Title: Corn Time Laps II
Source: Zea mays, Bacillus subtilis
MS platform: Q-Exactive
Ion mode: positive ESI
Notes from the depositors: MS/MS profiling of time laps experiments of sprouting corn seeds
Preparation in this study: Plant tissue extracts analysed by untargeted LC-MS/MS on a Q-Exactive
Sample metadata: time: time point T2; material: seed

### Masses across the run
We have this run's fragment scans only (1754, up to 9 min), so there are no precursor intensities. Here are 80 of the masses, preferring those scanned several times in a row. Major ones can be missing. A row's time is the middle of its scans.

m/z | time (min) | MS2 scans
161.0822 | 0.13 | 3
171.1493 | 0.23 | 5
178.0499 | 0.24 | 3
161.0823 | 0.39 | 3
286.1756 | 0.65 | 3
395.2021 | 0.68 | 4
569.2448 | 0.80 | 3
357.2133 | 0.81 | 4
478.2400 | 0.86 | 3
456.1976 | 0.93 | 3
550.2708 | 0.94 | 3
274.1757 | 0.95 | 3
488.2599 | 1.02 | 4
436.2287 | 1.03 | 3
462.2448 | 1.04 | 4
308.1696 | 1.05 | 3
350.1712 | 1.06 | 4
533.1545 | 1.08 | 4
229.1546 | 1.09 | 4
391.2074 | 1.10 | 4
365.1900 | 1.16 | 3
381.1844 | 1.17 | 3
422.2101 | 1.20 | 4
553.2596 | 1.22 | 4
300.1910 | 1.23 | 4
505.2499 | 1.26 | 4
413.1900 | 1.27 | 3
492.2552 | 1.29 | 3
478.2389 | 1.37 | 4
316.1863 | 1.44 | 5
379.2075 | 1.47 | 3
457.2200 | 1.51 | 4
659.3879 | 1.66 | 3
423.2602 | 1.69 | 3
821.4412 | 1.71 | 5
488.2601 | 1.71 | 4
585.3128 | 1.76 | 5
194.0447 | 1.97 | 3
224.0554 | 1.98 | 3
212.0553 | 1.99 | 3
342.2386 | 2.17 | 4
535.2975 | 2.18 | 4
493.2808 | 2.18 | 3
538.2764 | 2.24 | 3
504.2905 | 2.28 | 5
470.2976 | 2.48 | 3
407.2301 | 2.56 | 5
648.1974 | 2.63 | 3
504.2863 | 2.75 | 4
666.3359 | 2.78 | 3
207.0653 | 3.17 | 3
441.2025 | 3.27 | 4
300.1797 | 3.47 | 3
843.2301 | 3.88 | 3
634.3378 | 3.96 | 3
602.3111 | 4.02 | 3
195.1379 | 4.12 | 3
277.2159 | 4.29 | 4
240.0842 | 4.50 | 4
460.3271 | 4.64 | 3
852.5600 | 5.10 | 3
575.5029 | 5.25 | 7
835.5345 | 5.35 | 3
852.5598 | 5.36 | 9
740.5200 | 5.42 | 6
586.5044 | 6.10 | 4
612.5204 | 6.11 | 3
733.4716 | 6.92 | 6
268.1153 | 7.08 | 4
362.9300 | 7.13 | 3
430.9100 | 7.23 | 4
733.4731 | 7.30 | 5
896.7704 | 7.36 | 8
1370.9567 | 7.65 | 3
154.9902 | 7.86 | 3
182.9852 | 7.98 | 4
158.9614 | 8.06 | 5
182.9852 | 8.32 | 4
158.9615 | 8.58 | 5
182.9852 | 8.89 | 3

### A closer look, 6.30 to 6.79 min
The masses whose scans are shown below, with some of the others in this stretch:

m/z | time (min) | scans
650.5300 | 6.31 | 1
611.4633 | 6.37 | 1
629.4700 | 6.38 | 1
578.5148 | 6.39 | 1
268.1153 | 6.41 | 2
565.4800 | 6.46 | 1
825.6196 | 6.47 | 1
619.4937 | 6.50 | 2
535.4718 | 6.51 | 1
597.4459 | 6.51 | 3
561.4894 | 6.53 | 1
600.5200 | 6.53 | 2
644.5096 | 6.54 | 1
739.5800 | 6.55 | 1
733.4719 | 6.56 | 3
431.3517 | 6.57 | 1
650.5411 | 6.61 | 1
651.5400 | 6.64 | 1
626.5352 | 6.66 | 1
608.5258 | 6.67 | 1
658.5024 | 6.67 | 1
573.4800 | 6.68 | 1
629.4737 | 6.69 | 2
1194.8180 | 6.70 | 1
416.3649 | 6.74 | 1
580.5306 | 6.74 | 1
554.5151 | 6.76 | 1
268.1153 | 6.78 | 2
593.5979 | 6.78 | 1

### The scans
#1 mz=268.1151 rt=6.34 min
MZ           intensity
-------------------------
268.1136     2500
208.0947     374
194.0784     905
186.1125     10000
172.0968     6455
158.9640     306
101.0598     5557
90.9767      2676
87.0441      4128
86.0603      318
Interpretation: Tentative composition C11H19NNaO5+. This ion alone may not settle the call. (p = 0.71).
Peak formulas, by exact mass:
  m/z 87.0441 C4H7O2+
  m/z 101.0598 C5H9O2+
  m/z 172.0968 C8H14NO3+
  m/z 186.1125 C9H16NO3+
  m/z 194.0784 C8H13NNaO3+
  m/z 268.1136 precursor

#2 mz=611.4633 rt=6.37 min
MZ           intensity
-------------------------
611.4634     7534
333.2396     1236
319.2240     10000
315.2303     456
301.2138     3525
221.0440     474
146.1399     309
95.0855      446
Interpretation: C37H64NaO5+; most likely C37H64O5 as [M+Na]+. No structure assigned. (p = 0.83).
Peak formulas, by exact mass:
  m/z 95.0855 C7H11+
  m/z 301.2138 C18H30NaO2+
  m/z 319.2240 C18H32NaO3+
  m/z 333.2396 C19H34NaO3+
  m/z 611.4634 precursor

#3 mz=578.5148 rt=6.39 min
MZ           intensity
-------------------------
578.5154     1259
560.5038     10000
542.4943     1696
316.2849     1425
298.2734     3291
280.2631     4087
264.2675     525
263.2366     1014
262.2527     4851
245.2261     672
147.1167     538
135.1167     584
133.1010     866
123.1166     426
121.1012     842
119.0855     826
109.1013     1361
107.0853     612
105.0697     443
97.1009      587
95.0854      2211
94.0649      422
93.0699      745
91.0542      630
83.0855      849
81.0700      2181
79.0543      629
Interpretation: C36H68NO4+; most likely C36H67NO4 as [M+H]+. No structure assigned. (p = 0.98).
Peak formulas, by exact mass:
  m/z 79.0543 C6H7+
  m/z 81.0700 C6H9+
  m/z 83.0855 C6H11+
  m/z 91.0542 C7H7+
  m/z 93.0699 C7H9+
  m/z 94.0649 C6H8N+
  m/z 95.0854 C7H11+
  m/z 97.1009 C7H13+
  m/z 105.0697 C8H9+
  m/z 107.0853 C8H11+
  m/z 109.1013 C8H13+
  m/z 119.0855 C9H11+
  m/z 121.1012 C9H13+
  m/z 123.1166 C9H15+
  m/z 133.1010 C10H13+
  m/z 135.1167 C10H15+
  m/z 147.1167 C11H15+
  m/z 245.2261 C18H29+
  m/z 262.2527 C18H32N+
  m/z 263.2366 C18H31O+
  m/z 264.2675 C18H34N+
  m/z 280.2631 C18H34NO+
  m/z 298.2734 C18H36NO2+
  m/z 316.2849 C18H38NO3+
  m/z 542.4943 C36H64NO2+
  m/z 560.5038 C36H66NO3+
  m/z 578.5154 precursor

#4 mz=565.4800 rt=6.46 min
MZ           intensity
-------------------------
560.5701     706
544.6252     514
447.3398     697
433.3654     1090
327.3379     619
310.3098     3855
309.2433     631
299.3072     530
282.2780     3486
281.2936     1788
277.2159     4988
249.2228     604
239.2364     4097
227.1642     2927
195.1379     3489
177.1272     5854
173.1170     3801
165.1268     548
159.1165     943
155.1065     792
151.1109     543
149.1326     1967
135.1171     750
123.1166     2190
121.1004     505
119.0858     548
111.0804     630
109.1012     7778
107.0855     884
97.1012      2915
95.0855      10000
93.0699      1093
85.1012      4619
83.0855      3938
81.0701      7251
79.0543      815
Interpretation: Low-mass fragments fit 159.1165 C12H15+, 149.1326 C11H17+, 135.1171 C10H15+, 123.1166 C9H15+, 119.0858 C9H11+, 109.1012 C8H13+, 107.0855 C8H11+, 97.1012 C7H13+, 95.0855 C7H11+, 93.0699 C7H9+, 85.1012 C6H13+, 83.0855 C6H11+, 81.0701 C6H9+, 79.0543 C6H7+. No confident formula. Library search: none.

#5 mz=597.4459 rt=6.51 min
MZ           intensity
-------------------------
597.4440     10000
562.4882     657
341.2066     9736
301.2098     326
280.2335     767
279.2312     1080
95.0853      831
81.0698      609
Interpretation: Low-mass fragments fit 95.0853 C7H11+, 81.0698 C6H9+. No confident formula. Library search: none.

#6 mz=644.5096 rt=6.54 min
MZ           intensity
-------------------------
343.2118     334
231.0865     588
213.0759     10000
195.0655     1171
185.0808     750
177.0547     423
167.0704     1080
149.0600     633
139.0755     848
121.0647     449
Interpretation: C36H70NO8+; most likely C36H66O8 as [M+NH4]+. No structure assigned. (p = 0.78).
Peak formulas, by exact mass:
  m/z 121.0647 C8H9O+
  m/z 139.0755 C8H11O2+
  m/z 149.0600 C9H9O2+
  m/z 167.0704 C9H11O3+
  m/z 177.0547 C10H9O3+
  m/z 185.0808 C9H13O4+
  m/z 195.0655 C10H11O4+
  m/z 213.0759 C10H13O5+
  m/z 231.0865 C10H15O6+

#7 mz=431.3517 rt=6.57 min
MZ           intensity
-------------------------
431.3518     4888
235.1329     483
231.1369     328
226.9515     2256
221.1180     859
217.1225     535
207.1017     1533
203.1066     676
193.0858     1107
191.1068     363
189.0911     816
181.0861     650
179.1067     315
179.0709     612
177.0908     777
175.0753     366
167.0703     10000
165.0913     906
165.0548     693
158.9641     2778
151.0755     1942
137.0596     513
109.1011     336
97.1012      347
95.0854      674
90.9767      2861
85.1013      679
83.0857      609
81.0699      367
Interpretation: Tentative composition C28H47O3+. (p = 0.78).
Peak formulas, by exact mass:
  m/z 83.0857 C6H11+
  m/z 85.1013 C6H13+
  m/z 95.0854 C7H11+
  m/z 137.0596 C8H9O2+
  m/z 151.0755 C9H11O2+
  m/z 165.0548 C9H9O3+
  m/z 165.0913 C10H13O2+
  m/z 167.0703 C9H11O3+
  m/z 177.0908 C11H13O2+
  m/z 179.0709 C10H11O3+
  m/z 181.0861 C10H13O3+
  m/z 189.0911 C12H13O2+
  m/z 193.0858 C11H13O3+
  m/z 203.1066 C13H15O2+
  m/z 207.1017 C12H15O3+
  m/z 217.1225 C14H17O2+
  m/z 221.1180 C13H17O3+
  m/z 235.1329 C14H19O3+
  m/z 431.3518 precursor
Possible structures for C28H46O3 [M+H]+ (probability):
  CC(=CCC1=C(O)C(C)=C(C)C(=O)C1=O)CCCC(C)CCCC(C)CCCC(C)C: 0.14
  CC1=C(C)C2=C(CCC(C)(CCCC(C)CCCC(C)CCCC(C)C)O2)C(=O)C1=O: 0.12
  other: 0.74

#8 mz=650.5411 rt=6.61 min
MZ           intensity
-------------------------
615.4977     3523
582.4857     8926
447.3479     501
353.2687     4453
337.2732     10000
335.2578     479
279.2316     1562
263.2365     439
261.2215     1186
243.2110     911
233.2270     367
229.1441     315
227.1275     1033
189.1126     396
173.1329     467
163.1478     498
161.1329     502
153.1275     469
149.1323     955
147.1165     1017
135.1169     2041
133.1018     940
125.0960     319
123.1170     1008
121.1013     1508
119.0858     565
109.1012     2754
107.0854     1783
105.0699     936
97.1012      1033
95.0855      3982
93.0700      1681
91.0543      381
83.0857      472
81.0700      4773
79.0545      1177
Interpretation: Low-mass fragments fit 161.1329 C12H17+, 149.1323 C11H17+, 147.1165 C11H15+, 135.1169 C10H15+, 133.1018 C10H13+, 123.1170 C9H15+, 121.1013 C9H13+, 119.0858 C9H11+, 109.1012 C8H13+, 107.0854 C8H11+, 105.0699 C8H9+, 97.1012 C7H13+, 95.0855 C7H11+, 93.0700 C7H9+, 81.0700 C6H9+, 79.0545 C6H7+. No confident formula. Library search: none.

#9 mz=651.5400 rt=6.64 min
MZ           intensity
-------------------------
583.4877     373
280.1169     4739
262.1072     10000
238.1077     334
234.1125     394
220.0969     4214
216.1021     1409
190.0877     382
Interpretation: Tentative composition C39H72NO6+. The selected precursor is its M+1 isotope peak. (p = 0.61)

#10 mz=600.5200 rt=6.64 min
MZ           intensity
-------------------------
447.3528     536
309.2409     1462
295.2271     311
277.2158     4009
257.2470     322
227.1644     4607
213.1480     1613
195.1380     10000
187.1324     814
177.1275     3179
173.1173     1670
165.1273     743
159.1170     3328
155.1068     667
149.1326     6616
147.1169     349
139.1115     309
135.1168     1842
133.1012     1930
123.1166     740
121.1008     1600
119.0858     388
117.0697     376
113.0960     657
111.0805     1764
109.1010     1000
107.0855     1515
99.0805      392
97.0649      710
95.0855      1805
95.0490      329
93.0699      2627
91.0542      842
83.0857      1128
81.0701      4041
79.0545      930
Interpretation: Tentative composition C35H70NO6+. (p = 0.59).
Peak formulas, by exact mass:
  m/z 79.0545 C6H7+
  m/z 81.0701 C6H9+
  m/z 83.0857 C6H11+
  m/z 91.0542 C7H7+
  m/z 93.0699 C7H9+
  m/z 95.0855 C7H11+
  m/z 97.0649 C6H9O+
  m/z 107.0855 C8H11+
  m/z 109.1010 C8H13+
  m/z 111.0805 C7H11O+
  m/z 113.0960 C7H13O+
  m/z 121.1008 C9H13+
  m/z 123.1166 C9H15+
  m/z 133.1012 C10H13+
  m/z 135.1168 C10H15+
  m/z 149.1326 C11H17+
  m/z 155.1068 C9H15O2+
  m/z 159.1170 C12H15+
  m/z 165.1273 C11H17O+
  m/z 173.1173 C9H17O3+
  m/z 177.1275 C12H17O+
  m/z 187.1324 C10H19O3+
  m/z 195.1380 C12H19O2+
  m/z 213.1480 C12H21O3+
  m/z 227.1644 C13H23O3+
  m/z 277.2158 C18H29O2+
  m/z 309.2409 C19H33O3+

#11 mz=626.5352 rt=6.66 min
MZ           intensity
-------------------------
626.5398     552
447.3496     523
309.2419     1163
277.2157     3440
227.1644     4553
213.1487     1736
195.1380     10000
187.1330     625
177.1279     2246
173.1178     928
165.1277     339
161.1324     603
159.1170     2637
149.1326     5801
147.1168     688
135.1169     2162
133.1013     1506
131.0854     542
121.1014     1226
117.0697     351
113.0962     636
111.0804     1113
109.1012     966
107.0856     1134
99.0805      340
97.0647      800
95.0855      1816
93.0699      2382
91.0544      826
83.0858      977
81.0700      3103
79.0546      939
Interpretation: C37H72NO6+; most likely C37H68O6 as [M+NH4]+. No structure assigned. (p = 0.78).
Peak formulas, by exact mass:
  m/z 79.0546 C6H7+
  m/z 81.0700 C6H9+
  m/z 83.0858 C6H11+
  m/z 91.0544 C7H7+
  m/z 93.0699 C7H9+
  m/z 95.0855 C7H11+
  m/z 97.0647 C6H9O+
  m/z 107.0856 C8H11+
  m/z 109.1012 C8H13+
  m/z 111.0804 C7H11O+
  m/z 113.0962 C7H13O+
  m/z 121.1014 C9H13+
  m/z 131.0854 C10H11+
  m/z 133.1013 C10H13+
  m/z 135.1169 C10H15+
  m/z 147.1168 C11H15+
  m/z 149.1326 C11H17+
  m/z 159.1170 C12H15+
  m/z 161.1324 C12H17+
  m/z 173.1178 C9H17O3+
  m/z 177.1279 C12H17O+
  m/z 187.1330 C10H19O3+
  m/z 195.1380 C12H19O2+
  m/z 213.1487 C12H21O3+
  m/z 227.1644 C13H23O3+
  m/z 277.2157 C18H29O2+
  m/z 309.2419 C19H33O3+
  m/z 626.5398 precursor

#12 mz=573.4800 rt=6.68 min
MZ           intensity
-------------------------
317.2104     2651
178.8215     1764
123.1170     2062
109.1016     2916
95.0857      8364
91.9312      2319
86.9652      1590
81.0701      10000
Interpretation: Low-mass fragments fit 123.1170 C9H15+, 109.1016 C8H13+, 95.0857 C7H11+, 81.0701 C6H9+. No confident formula. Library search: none.

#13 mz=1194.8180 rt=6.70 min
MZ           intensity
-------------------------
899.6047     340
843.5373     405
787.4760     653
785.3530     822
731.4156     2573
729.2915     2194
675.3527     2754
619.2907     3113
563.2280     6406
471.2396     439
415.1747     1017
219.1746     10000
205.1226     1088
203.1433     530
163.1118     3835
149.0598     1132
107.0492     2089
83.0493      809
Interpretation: Likely Antioxidant 1010, CC(C)(C)c1cc(CCC(=O)OCC(COC(=O)CCc2cc(C(C)(C)C)c(O)c(C(C)(C)C)c2)(COC(=O)CCc2cc(C(C)(C)C)c(O)c(C(C)(C)C)c2)COC(=O)CCc2cc(C(C)(C)C)c(O)c(C(C)(C)C)c2)cc(C(C)(C)C)c1O (C73H108O12, [M+NH4]+). (p = 0.85).
Peak formulas, by exact mass:
  m/z 83.0493 C5H7O+
  m/z 107.0492 C7H7O+ hydroxybenzyl
  m/z 149.0598 C9H9O2+
  m/z 163.1118 C11H15O+
  m/z 203.1433 C14H19O+
  m/z 205.1226 C13H17O2+
  m/z 219.1746 C15H23O+ from *Cc1cc(C(C)(C)C)c(O)c(C(C)(C)C)c1
  m/z 415.1747 C23H27O7+
  m/z 471.2396 C27H35O7+
  m/z 675.3527 C40H51O9+
  m/z 729.2915 C41H45O12+
  m/z 731.4156 C44H59O9+
  m/z 785.3530 C45H53O12+
  m/z 787.4760 C48H67O9+
  m/z 843.5373 C52H75O9+
Possible structures for C73H108O12 [M+NH4]+ (probability):
  Antioxidant 1010, CC(C)(C)c1cc(CCC(=O)OCC(COC(=O)CCc2cc(C(C)(C)C)c(O)c(C(C)(C)C)c2)(COC(=O)CCc2cc(C(C)(C)C)c(O)c(C(C)(C)C)c2)COC(=O)CCc2cc(C(C)(C)C)c(O)c(C(C)(C)C)c2)cc(C(C)(C)C)c1O: 0.85
  other: 0.15

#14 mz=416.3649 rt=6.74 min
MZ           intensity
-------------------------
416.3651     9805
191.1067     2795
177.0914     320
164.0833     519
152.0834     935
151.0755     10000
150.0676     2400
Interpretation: Candidate ion formulas, none certain: C24H51NO2P+, score 0.15. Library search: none.

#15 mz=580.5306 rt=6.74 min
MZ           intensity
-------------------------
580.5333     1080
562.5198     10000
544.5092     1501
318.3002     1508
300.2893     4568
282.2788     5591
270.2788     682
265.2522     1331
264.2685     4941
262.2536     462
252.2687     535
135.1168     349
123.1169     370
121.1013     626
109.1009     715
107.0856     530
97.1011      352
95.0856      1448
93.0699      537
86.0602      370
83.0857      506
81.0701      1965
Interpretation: Tentatively the lipid Cer 36:2;O3 (C36H69NO4, [M+H]+). (p = 0.65).
Peak formulas, by exact mass:
  m/z 81.0701 C6H9+
  m/z 83.0857 C6H11+
  m/z 93.0699 C7H9+
  m/z 95.0856 C7H11+
  m/z 107.0856 C8H11+
  m/z 109.1009 C8H13+
  m/z 121.1013 C9H13+
  m/z 252.2687 C17H34N+
  m/z 262.2536 C18H32N+
  m/z 264.2685 C18H34N+
  m/z 265.2522 C18H33O+
  m/z 270.2788 C17H36NO+
  m/z 282.2788 C18H36NO+
  m/z 300.2893 C18H38NO2+
  m/z 318.3002 C18H40NO3+
  m/z 544.5092 C36H66NO2+
  m/z 562.5198 C36H68NO3+
  m/z 580.5333 precursor

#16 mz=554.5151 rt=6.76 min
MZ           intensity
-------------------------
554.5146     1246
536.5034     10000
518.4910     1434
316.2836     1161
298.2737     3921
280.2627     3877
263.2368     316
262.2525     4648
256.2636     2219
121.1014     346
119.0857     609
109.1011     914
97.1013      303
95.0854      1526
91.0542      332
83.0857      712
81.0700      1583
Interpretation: Tentatively the lipid Cer 34:1;O3 (C34H67NO4, [M+H]+). (p = 0.50).
Peak formulas, by exact mass:
  m/z 81.0700 C6H9+
  m/z 83.0857 C6H11+
  m/z 95.0854 C7H11+
  m/z 109.1011 C8H13+
  m/z 119.0857 C9H11+
  m/z 256.2636 C16H34NO+
  m/z 262.2525 C18H32N+
  m/z 280.2627 C18H34NO+
  m/z 298.2737 C18H36NO2+
  m/z 316.2836 C18H38NO3+
  m/z 518.4910 C34H64NO2+
  m/z 536.5034 C34H66NO3+
  m/z 554.5146 precursor

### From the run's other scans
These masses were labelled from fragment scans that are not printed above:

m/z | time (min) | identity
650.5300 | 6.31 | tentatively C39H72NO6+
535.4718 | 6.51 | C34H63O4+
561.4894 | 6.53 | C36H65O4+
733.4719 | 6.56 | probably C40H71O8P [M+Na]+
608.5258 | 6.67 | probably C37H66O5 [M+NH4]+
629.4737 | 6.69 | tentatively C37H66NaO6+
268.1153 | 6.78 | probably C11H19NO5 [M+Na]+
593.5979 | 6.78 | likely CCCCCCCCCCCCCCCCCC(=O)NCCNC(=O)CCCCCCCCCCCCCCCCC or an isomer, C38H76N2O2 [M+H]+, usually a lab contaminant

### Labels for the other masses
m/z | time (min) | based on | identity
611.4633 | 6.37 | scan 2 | probably C37H64O5 [M+Na]+
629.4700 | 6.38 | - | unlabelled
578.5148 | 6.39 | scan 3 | probably C36H67NO4 [M+H]+
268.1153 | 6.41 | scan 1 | tentatively C11H19NNaO5+
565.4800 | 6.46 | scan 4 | unlabelled
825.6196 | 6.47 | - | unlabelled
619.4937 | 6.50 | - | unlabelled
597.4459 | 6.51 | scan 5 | unlabelled
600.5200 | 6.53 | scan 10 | tentatively C35H70NO6+
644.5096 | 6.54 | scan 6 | probably C36H66O8 [M+NH4]+
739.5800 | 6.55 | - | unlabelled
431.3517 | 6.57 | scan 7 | tentatively C28H47O3+
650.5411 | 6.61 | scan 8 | unlabelled
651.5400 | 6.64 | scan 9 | perhaps an isotope peak of C39H72NO6+
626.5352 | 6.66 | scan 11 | probably C37H68O6 [M+NH4]+
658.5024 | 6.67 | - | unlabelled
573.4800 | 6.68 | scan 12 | unlabelled
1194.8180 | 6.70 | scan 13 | likely Antioxidant 1010, C73H108O12 [M+NH4]+, usually a lab contaminant
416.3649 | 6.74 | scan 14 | unlabelled
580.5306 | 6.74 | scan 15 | tentatively Cer 36:2;O3, C36H69NO4 [M+H]+
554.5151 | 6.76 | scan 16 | tentatively Cer 34:1;O3, C34H67NO4 [M+H]+